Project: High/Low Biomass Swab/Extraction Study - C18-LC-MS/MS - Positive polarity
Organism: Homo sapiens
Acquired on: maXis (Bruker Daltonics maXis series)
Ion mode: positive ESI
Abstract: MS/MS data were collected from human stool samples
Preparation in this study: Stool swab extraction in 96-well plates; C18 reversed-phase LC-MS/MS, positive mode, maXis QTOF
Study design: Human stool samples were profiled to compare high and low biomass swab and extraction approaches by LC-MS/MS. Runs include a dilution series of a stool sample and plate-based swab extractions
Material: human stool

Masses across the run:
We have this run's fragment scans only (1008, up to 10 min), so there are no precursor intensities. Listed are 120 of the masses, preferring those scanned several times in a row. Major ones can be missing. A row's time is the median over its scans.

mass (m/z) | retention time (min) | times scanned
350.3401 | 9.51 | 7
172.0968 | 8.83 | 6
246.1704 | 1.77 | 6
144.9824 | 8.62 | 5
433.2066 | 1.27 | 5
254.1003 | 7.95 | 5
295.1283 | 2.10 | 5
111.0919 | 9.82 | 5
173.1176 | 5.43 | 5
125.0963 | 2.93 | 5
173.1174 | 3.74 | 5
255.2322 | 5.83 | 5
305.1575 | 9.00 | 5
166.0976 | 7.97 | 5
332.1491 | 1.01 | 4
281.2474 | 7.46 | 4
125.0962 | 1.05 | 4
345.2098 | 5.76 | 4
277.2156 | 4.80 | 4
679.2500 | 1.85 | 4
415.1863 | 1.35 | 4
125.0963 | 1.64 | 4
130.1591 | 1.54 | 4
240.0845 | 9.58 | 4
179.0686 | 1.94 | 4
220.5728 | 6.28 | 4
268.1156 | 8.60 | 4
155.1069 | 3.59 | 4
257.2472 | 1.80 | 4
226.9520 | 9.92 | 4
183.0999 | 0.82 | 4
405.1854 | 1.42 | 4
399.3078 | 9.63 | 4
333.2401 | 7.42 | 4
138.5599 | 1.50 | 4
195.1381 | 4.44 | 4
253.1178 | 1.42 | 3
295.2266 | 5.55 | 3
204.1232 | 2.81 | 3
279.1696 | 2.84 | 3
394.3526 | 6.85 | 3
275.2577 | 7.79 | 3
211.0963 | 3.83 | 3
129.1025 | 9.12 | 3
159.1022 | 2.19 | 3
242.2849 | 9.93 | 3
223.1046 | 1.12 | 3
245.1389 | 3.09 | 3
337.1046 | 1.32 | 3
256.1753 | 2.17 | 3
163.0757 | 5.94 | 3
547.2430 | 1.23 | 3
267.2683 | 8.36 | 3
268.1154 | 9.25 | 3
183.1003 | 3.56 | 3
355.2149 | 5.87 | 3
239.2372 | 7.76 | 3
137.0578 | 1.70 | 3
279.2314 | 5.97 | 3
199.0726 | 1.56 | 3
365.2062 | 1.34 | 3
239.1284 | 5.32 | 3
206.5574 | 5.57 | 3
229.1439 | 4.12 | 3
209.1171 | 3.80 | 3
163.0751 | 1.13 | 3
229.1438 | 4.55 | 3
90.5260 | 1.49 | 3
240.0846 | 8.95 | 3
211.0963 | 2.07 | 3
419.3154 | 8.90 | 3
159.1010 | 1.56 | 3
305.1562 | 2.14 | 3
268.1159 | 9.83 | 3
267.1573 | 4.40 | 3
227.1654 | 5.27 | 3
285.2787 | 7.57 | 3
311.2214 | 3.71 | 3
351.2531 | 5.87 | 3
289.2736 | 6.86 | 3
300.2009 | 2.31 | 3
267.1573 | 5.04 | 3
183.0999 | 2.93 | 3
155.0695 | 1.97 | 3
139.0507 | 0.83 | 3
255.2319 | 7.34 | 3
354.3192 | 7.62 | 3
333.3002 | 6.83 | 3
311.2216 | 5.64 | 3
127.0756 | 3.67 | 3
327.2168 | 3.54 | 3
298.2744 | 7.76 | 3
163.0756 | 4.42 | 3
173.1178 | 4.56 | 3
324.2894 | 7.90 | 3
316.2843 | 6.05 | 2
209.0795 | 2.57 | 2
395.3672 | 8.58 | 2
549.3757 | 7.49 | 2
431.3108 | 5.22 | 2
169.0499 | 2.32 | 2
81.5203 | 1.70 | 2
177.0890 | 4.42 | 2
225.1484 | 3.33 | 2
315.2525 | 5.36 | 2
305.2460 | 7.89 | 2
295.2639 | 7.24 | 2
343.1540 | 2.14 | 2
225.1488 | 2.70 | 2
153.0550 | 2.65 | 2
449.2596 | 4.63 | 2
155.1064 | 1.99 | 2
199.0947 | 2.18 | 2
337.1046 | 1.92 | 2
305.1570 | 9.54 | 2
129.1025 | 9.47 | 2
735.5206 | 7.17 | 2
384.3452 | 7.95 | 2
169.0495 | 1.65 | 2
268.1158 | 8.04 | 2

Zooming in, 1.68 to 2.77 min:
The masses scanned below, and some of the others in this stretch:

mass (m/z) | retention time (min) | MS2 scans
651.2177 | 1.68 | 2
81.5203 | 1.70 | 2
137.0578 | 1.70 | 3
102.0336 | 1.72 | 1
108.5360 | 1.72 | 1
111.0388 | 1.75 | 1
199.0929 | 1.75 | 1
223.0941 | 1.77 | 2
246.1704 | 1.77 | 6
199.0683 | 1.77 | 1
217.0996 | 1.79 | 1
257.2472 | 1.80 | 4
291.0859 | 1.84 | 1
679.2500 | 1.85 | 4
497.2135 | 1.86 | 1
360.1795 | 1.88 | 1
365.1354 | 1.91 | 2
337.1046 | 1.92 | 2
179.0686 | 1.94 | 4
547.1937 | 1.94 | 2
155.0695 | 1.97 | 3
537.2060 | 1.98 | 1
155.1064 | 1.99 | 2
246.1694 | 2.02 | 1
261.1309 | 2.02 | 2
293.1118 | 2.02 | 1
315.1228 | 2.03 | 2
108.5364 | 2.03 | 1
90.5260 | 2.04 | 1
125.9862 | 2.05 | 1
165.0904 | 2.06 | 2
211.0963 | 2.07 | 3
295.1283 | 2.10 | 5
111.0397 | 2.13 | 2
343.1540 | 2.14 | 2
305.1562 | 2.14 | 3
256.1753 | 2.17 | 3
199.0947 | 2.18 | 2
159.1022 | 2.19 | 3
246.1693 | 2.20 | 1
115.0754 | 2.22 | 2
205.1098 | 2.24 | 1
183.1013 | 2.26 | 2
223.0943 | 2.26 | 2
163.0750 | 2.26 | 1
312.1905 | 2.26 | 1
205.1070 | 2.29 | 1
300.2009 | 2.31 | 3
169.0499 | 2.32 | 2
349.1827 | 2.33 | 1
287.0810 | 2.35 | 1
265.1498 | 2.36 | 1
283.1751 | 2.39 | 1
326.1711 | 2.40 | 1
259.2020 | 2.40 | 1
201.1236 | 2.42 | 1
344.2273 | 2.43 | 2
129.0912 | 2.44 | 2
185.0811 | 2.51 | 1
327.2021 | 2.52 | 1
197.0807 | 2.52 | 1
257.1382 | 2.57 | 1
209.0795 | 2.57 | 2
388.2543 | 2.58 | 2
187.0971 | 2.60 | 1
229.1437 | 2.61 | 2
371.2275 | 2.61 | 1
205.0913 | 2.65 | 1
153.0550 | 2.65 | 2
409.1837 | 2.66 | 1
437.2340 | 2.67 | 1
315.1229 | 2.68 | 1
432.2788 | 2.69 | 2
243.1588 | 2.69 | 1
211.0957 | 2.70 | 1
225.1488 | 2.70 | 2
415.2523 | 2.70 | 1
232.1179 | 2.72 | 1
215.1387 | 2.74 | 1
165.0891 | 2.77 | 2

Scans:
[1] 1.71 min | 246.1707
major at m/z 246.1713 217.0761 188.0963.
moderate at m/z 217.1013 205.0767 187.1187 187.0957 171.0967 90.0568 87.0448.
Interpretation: Best ion formula, uncertain: C12H24NO4+. A better scan would help confirm this. Much of the strong signal is not assigned to this ion.

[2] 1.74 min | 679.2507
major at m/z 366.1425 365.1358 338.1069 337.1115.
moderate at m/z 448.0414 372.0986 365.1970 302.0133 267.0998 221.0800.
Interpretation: Formula candidates: C33H44O13P+ 0.10.

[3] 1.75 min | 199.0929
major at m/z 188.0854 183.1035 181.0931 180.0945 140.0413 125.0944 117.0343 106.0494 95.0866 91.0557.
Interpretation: Low-mass fragments fit 106.0494 C3H8NO3+, 95.0866 C7H11+.

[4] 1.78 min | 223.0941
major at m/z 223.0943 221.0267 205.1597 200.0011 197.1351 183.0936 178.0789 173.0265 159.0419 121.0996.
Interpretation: Best ion formula, uncertain: C10H16NaO4+. Another ion of the same compound would help confirm this. Much of the strong signal is not assigned to this ion.

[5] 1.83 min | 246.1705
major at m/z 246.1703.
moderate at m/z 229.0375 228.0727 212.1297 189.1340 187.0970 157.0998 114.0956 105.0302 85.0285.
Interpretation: Best ion formula, uncertain: C12H24NO4+.

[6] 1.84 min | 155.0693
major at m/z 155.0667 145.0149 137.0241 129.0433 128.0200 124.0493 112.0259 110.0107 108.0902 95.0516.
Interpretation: Mass differences fit C2H7N to 110.0107.

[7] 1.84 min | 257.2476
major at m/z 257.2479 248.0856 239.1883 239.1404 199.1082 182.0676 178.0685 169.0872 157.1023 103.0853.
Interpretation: Best ion formula, uncertain: C16H33O2+. A better scan would help confirm this. Much of the strong signal is not assigned to this ion.

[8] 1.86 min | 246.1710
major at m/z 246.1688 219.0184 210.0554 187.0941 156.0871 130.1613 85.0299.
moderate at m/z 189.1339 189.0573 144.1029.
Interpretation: Best ion formula, uncertain: C12H24NO4+. A better scan would help confirm this. Much of the strong signal is not assigned to this ion.

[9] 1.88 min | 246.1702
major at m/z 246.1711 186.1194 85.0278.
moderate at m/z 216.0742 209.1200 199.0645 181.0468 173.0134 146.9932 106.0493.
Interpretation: Best ion formula, uncertain: C12H24NO4+. Much of the strong signal is not assigned to this ion.

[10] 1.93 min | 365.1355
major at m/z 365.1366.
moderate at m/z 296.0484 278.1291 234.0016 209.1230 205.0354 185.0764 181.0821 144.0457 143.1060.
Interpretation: Best ion formula, uncertain: C20H22NaO5+. Another ion of the same compound would help confirm this.

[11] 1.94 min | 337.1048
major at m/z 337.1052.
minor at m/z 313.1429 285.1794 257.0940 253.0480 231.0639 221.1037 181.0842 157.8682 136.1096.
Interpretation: Best ion formula, uncertain: C18H18NaO5+. Another ion of the same compound would help confirm this.

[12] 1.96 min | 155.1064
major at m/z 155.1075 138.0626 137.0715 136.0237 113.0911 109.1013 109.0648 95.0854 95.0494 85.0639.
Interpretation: Ion formula C9H15O2+; adduct and structure open.

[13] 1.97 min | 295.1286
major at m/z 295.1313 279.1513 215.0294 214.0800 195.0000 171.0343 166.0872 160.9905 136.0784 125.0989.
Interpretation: Best ion formula, uncertain: C14H19N2O5+. A better scan would help confirm this. Much of the strong signal is not assigned to this ion.

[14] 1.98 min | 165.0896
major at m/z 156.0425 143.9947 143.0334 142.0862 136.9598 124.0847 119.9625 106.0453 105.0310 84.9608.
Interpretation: Best ion formula, uncertain: C10H13O2+. A better scan would help confirm this. Much of the strong signal is not assigned to this ion.

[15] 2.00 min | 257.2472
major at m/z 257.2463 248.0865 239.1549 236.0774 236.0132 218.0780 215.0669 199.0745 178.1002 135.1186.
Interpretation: Best ion formula, uncertain: C16H33O2+. A better scan would help confirm this. Much of the strong signal is not assigned to this ion.

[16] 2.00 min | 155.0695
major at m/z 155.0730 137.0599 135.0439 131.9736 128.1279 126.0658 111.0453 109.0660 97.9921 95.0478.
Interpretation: Mass differences fit H2O to 137.0599, C2H4O2 to 95.0478. Formula candidates: C8H11O3+ 0.76. Top candidate: [M+H]+ of C8H10O3. If C8H11O3+: fragment formulas: 137.0599 C8H9O2+, 111.0453 C6H7O2+, 109.0660 C7H9O+, 95.0478 C6H7O+.

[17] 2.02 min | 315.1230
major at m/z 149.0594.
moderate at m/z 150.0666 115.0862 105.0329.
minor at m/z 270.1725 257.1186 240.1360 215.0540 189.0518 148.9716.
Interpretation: Best ion formula, uncertain: C18H19O5+. Estimated probability 0.69.
Peak formulas, by exact mass:
105.0329 = C7H5O+
149.0594 = C9H9O2+ (C9H10O3 lost)
257.1186 = C16H17O3+ (C2H2O2 lost)
Ranked candidates for C18H18O5 [M+H]+:
Diethylene glycol dibenzoate, O=C(OCCOCCOC(=O)c1ccccc1)c1ccccc1 0.43
other 0.57

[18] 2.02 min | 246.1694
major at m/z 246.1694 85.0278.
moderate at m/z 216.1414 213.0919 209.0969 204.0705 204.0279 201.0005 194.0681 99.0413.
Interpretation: Best ion formula, uncertain: C12H24NO4+. A better scan would help confirm this. Much of the strong signal is not assigned to this ion.

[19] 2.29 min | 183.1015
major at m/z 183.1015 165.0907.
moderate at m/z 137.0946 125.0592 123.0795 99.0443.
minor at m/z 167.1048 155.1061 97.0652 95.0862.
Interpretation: C10H15O3+; most likely C10H14O3 as [M+H]+. No structure assigned. Estimated probability 0.92.
Peak formulas, by exact mass:
95.0862 = C7H11+ (C3H4O3 lost)
97.0652 = C6H9O+ (C4H6O2 lost)
99.0443 = C5H7O2+ (C5H8O lost)
123.0795 = C8H11O+ (C2H4O2 lost)
125.0592 = C7H9O2+ (C3H6O lost)
155.1061 = C9H15O2+ (CO lost)
165.0907 = C10H13O2+ (H2O lost)
183.1015 = C10H15O3+ precursor

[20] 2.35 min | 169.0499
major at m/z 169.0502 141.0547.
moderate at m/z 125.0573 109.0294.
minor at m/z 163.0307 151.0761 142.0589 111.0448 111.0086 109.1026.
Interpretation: Ion formula C8H9O4+; adduct and structure open. Estimated probability 0.91.
Peak formulas, by exact mass:
109.0294 = C6H5O2+ (C2H4O2 lost)
111.0086 = C5H3O3+ (C3H6O lost)
111.0448 = C6H7O2+ (C2H2O2 lost)
141.0547 = C7H9O3+ (CO lost)
169.0502 = C8H9O4+ precursor

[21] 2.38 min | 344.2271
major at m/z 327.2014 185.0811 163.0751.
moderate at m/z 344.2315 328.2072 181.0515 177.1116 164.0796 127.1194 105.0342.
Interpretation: [M+NH4]+ of C14H30O8, probably heptaethylene glycol, OCCOCCOCCOCCOCCOCCOCCO. A better scan would help confirm this. Estimated probability 0.82.
Peak formulas, by exact mass:
105.0342 = C7H5O+
163.0751 = C10H11O2+
177.1116 = C8H17O4+ (*CCOCCOCCOCCO)
185.0811 = C9H13O4+
327.2014 = C14H31O8+ (NH3 lost)
344.2315 = C14H34NO8+ precursor
Ranked candidates for C14H30O8 [M+NH4]+:
heptaethylene glycol, OCCOCCOCCOCCOCCOCCOCCO 0.82
other 0.18

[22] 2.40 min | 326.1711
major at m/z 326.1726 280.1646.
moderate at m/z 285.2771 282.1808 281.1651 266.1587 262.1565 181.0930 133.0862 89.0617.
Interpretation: Best ion formula, uncertain: C15H24N3O5+. This spectrum alone may not be enough to confirm it. Estimated probability 0.53.
Peak formulas, by exact mass:
133.0862 = C6H13O3+ (C9H11N3O2 lost)
262.1565 = C14H20N3O2+ (CH2O2 + H2O lost)
280.1646 = C14H22N3O3+ (CH2O2 lost)
282.1808 = C14H24N3O3+ (CO2 lost)
326.1726 = C15H24N3O5+ precursor

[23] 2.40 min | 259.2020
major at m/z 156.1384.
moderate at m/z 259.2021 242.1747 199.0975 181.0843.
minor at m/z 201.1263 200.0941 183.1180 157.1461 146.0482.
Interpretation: Mass differences fit NH3 to 242.1747. Formula candidates: C13H27N2O3+ 0.53. Top candidate: [M+H]+ of C13H26N2O3. If C13H27N2O3+: assigned product ions: 242.1747 C13H24NO3+, 156.1384 C9H18NO+.

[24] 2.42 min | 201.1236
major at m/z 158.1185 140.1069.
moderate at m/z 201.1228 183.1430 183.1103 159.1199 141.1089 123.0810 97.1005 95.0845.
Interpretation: C9H17N2O3+; most likely C9H16N2O3 as [M+H]+. No structure assigned. Estimated probability 0.84.
Peak formulas, by exact mass:
95.0845 = C7H11+ (C2H6N2O3 lost)
97.1005 = C7H13+ (C2H4N2O3 lost)
123.0810 = C8H11O+ (CH6N2O2 lost)
140.1069 = C8H14NO+ (CH3NO2 lost)
158.1185 = C8H16NO2+ (HNCO lost)
201.1228 = C9H17N2O3+ precursor

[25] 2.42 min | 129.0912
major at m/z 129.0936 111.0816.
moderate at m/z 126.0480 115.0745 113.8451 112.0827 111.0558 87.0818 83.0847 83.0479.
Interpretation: Mass differences fit H2O to 111.0816, CH2O2 to 83.0847. Low-mass fragments fit 111.0816 C7H11O+, 87.0818 C5H11O+, 83.0847 C6H11+.

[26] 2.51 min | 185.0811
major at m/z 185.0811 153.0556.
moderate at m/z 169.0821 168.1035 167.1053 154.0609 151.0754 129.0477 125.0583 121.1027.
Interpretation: C9H13O4+; most likely C9H12O4 as [M+H]+. No structure assigned.

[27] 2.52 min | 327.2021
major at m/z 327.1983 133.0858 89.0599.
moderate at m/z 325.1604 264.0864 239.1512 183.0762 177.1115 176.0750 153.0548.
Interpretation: Appears at about the same time as scan 21, and together they fit one molecule, C14H30O8, as [M+NH4]+ there and [M+H]+ here. Without that clue: Low-mass fragments fit 89.0599 C4H9O2+. Often a marker: 89.0599 (polyethylene glycol unit); isomers are possible.

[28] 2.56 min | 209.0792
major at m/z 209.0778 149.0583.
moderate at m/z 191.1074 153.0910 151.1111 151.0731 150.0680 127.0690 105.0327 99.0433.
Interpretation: Best ion formula, uncertain: C9H14NaO4+.

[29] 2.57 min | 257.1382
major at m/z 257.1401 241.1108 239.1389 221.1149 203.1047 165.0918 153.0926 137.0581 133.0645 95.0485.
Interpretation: Best ion formula, uncertain: C13H21O5+. Much of the strong signal is not assigned to this ion.

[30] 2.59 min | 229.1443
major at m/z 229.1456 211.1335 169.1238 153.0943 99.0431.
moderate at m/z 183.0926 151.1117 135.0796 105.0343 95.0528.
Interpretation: Best ion formula, uncertain: C12H21O4+. Much of the strong signal is not assigned to this ion.

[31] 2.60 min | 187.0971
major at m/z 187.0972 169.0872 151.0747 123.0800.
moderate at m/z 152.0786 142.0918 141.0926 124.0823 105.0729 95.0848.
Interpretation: C9H15O4+; most likely C9H14O4 as [M+H]+. No structure assigned. Estimated probability 0.83.
Peak formulas, by exact mass:
95.0848 = C7H11+ (C2H4O4 lost)
123.0800 = C8H11O+ (CH2O2 + H2O lost)
141.0926 = C8H13O2+ (CH2O2 lost)
151.0747 = C9H11O2+ (2 H2O lost)
169.0872 = C9H13O3+ (H2O lost)
187.0972 = C9H15O4+ precursor

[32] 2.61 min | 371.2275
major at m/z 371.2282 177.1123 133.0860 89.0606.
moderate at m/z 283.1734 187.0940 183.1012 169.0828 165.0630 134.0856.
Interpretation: Low-mass fragments fit 89.0606 C4H9O2+. Often a marker: 89.0606 (polyethylene glycol unit); isomers are possible.

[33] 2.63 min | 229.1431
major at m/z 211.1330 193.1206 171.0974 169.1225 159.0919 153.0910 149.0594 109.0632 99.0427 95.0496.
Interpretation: Best ion formula, uncertain: C12H21O4+. Much of the strong signal is not assigned to this ion.

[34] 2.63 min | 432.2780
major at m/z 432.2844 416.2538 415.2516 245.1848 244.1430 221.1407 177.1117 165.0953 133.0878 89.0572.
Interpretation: Best ion formula, uncertain: C18H42NO10+. A better scan would help confirm this.

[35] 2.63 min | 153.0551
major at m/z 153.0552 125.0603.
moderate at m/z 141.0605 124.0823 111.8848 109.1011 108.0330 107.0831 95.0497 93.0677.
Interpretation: Ion formula C8H9O3+; adduct and structure open.

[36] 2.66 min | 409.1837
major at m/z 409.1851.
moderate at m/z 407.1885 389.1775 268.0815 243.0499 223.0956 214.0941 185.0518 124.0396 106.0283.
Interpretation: Ion formula C16H34KO9+; adduct and structure open. Another ion of the same compound would help confirm this.

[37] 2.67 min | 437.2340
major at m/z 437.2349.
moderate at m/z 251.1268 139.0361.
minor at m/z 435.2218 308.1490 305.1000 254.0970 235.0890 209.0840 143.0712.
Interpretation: Best ion formula, uncertain: C18H38NaO10+. Another ion of the same compound would help confirm this.

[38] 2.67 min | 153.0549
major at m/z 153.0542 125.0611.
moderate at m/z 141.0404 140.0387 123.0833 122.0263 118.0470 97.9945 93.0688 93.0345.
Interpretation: C8H9O3+; most likely C8H8O3 as [M+H]+. No structure assigned.

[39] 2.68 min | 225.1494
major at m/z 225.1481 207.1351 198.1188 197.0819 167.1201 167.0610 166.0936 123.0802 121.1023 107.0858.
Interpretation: Best ion formula, uncertain: C13H21O3+. Much of the strong signal is not assigned to this ion.

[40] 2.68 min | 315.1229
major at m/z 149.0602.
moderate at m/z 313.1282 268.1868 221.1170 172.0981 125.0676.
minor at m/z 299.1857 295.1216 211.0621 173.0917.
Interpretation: Best ion formula, uncertain: C18H19O5+. Estimated probability 0.57.
Peak formulas, by exact mass:
149.0602 = C9H9O2+ (C9H10O3 lost)
211.0621 = C10H11O5+ (C8H8 lost)

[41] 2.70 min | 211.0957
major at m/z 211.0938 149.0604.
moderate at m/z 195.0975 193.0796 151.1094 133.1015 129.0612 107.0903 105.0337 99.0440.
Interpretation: Best ion formula, uncertain: C11H15O4+. A better scan would help confirm this. Much of the strong signal is not assigned to this ion.

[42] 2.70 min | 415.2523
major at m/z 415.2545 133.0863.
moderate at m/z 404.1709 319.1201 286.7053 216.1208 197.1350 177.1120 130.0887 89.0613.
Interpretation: Best ion formula, uncertain: C18H39O10+. A better scan would help confirm this. Much of the strong signal is not assigned to this ion.

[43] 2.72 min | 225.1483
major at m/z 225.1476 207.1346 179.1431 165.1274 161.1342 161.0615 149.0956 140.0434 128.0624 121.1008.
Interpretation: Best ion formula, uncertain: C13H21O3+. Much of the strong signal is not assigned to this ion.

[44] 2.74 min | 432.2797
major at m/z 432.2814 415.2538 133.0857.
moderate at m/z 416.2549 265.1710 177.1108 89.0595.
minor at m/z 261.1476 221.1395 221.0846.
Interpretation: [M+NH4]+ of C18H38O10, probably Nonaethylene glycol, OCCOCCOCCOCCOCCOCCOCCOCCOCCO. A better scan would help confirm this. Estimated probability 0.79.
Peak formulas, by exact mass:
89.0595 = C4H9O2+ (*CCOCCO)
133.0857 = C6H13O3+ (*CCOCCOCCO)
177.1108 = C8H17O4+ (*CCOCCOCCOCCO)
221.1395 = C10H21O5+ (*CCOCCOCCOCCOCCO)
415.2538 = C18H39O10+ (NH3 lost)
432.2814 = C18H42NO10+ precursor
Ranked candidates for C18H38O10 [M+NH4]+:
Nonaethylene glycol, OCCOCCOCCOCCOCCOCCOCCOCCOCCO 0.79
other 0.21

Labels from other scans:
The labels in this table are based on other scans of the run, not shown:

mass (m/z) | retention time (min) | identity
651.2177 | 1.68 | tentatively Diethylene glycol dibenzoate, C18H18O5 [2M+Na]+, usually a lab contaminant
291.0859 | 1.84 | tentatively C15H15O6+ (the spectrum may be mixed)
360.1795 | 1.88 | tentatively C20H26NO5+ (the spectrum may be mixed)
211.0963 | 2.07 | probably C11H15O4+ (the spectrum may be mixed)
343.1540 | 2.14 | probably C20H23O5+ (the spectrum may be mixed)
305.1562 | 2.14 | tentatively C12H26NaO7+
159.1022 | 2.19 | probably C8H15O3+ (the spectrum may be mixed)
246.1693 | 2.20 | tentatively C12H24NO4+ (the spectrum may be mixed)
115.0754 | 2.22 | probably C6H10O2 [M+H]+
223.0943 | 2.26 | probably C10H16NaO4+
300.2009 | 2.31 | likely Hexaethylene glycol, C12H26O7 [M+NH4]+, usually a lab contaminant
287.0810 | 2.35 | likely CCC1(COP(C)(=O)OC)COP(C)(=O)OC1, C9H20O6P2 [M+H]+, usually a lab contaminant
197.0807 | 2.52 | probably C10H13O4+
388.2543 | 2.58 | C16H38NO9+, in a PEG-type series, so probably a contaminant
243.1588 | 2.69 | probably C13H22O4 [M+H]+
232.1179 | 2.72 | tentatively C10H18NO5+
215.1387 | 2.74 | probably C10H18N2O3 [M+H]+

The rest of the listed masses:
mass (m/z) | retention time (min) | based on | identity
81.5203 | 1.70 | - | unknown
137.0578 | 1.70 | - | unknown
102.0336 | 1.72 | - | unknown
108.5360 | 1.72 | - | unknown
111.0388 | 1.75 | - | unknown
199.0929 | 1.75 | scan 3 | unknown
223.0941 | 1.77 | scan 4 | tentatively C10H16NaO4+ (the spectrum may be mixed)
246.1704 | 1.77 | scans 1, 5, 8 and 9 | tentatively C12H24NO4+ (the spectrum may be mixed)
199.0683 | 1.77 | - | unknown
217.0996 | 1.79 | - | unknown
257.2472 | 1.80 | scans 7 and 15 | tentatively C16H33O2+ (the spectrum may be mixed)
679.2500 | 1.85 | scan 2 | unknown
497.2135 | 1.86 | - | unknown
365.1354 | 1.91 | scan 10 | tentatively C20H22NaO5+
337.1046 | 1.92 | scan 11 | tentatively C18H18NaO5+
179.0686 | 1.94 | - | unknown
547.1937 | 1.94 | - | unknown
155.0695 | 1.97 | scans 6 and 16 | unknown
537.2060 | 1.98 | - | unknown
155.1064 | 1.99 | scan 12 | probably C9H15O2+
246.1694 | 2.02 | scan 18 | tentatively C12H24NO4+ (the spectrum may be mixed)
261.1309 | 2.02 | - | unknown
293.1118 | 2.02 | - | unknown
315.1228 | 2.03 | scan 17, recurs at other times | tentatively C18H19O5+ (perhaps background, or a peak's tail)
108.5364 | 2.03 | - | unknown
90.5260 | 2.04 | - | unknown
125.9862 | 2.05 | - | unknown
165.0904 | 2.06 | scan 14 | tentatively C10H13O2+ (the spectrum may be mixed)
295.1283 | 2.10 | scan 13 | tentatively C14H19N2O5+ (the spectrum may be mixed)
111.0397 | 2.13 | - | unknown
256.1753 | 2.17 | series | probably a PEG-type polymer or detergent, one of a series with steps of C2H4O
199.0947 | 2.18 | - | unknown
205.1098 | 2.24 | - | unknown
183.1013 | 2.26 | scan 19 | probably C10H14O3 [M+H]+
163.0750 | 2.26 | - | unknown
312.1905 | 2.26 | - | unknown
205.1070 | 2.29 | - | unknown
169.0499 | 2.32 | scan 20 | C8H9O4+
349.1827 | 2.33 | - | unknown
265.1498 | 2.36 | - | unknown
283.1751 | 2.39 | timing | probably [M+H]+ of the molecule that gives 300.2009 (likely Hexaethylene glycol), usually a lab contaminant
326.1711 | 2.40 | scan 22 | tentatively C15H24N3O5+
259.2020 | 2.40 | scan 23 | unknown
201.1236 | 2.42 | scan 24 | probably C9H16N2O3 [M+H]+
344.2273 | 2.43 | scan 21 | likely heptaethylene glycol, C14H30O8 [M+NH4]+, usually a lab contaminant
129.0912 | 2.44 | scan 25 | unknown
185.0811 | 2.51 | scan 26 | probably C9H12O4 [M+H]+
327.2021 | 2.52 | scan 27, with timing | probably [M+H]+ of the molecule that gives 344.2273 (likely heptaethylene glycol), usually a lab contaminant
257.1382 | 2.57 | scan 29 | tentatively C13H21O5+ (the spectrum may be mixed)
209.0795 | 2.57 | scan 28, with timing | probably [M+Na]+ of the molecule that gives 187.0971 (C9H14O4)
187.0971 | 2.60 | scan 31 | probably C9H14O4 [M+H]+
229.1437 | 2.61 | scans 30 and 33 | tentatively C12H21O4+ (the spectrum may be mixed)
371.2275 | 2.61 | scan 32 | unknown
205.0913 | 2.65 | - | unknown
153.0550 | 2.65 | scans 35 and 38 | probably C8H8O3 [M+H]+
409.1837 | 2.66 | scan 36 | probably C16H34KO9+
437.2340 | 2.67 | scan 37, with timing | probably [M+Na]+ of the molecule that gives 432.2788 (likely Nonaethylene glycol), usually a lab contaminant
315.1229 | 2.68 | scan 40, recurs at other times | tentatively C18H19O5+ (perhaps background, or a peak's tail)
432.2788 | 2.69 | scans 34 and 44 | likely Nonaethylene glycol, C18H38O10 [M+NH4]+, usually a lab contaminant
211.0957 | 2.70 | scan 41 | tentatively C11H15O4+ (the spectrum may be mixed)
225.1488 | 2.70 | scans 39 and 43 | tentatively C13H21O3+ (the spectrum may be mixed)
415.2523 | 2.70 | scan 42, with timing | probably [M+H]+ of the molecule that gives 432.2788 (likely Nonaethylene glycol), usually a lab contaminant
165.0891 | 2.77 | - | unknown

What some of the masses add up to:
- At 2.31 min, 2 masses probably come from one molecule, likely Hexaethylene glycol (C12H26O7), usually a lab contaminant: 300.2009 [M+NH4]+ and 283.1751 [M+H]+.
- At 2.43 min, 2 masses probably come from one molecule, likely heptaethylene glycol (C14H30O8), usually a lab contaminant: 344.2273 [M+NH4]+ and 327.2021 [M+H]+.
- At 2.60 min, 2 masses probably come from one molecule, C9H14O4: 187.0971 [M+H]+ and 209.0795 [M+Na]+.
- At 2.69 min, 3 masses probably come from one molecule, likely Nonaethylene glycol (C18H38O10), usually a lab contaminant: 432.2788 [M+NH4]+, 415.2523 [M+H]+ and 437.2340 [M+Na]+.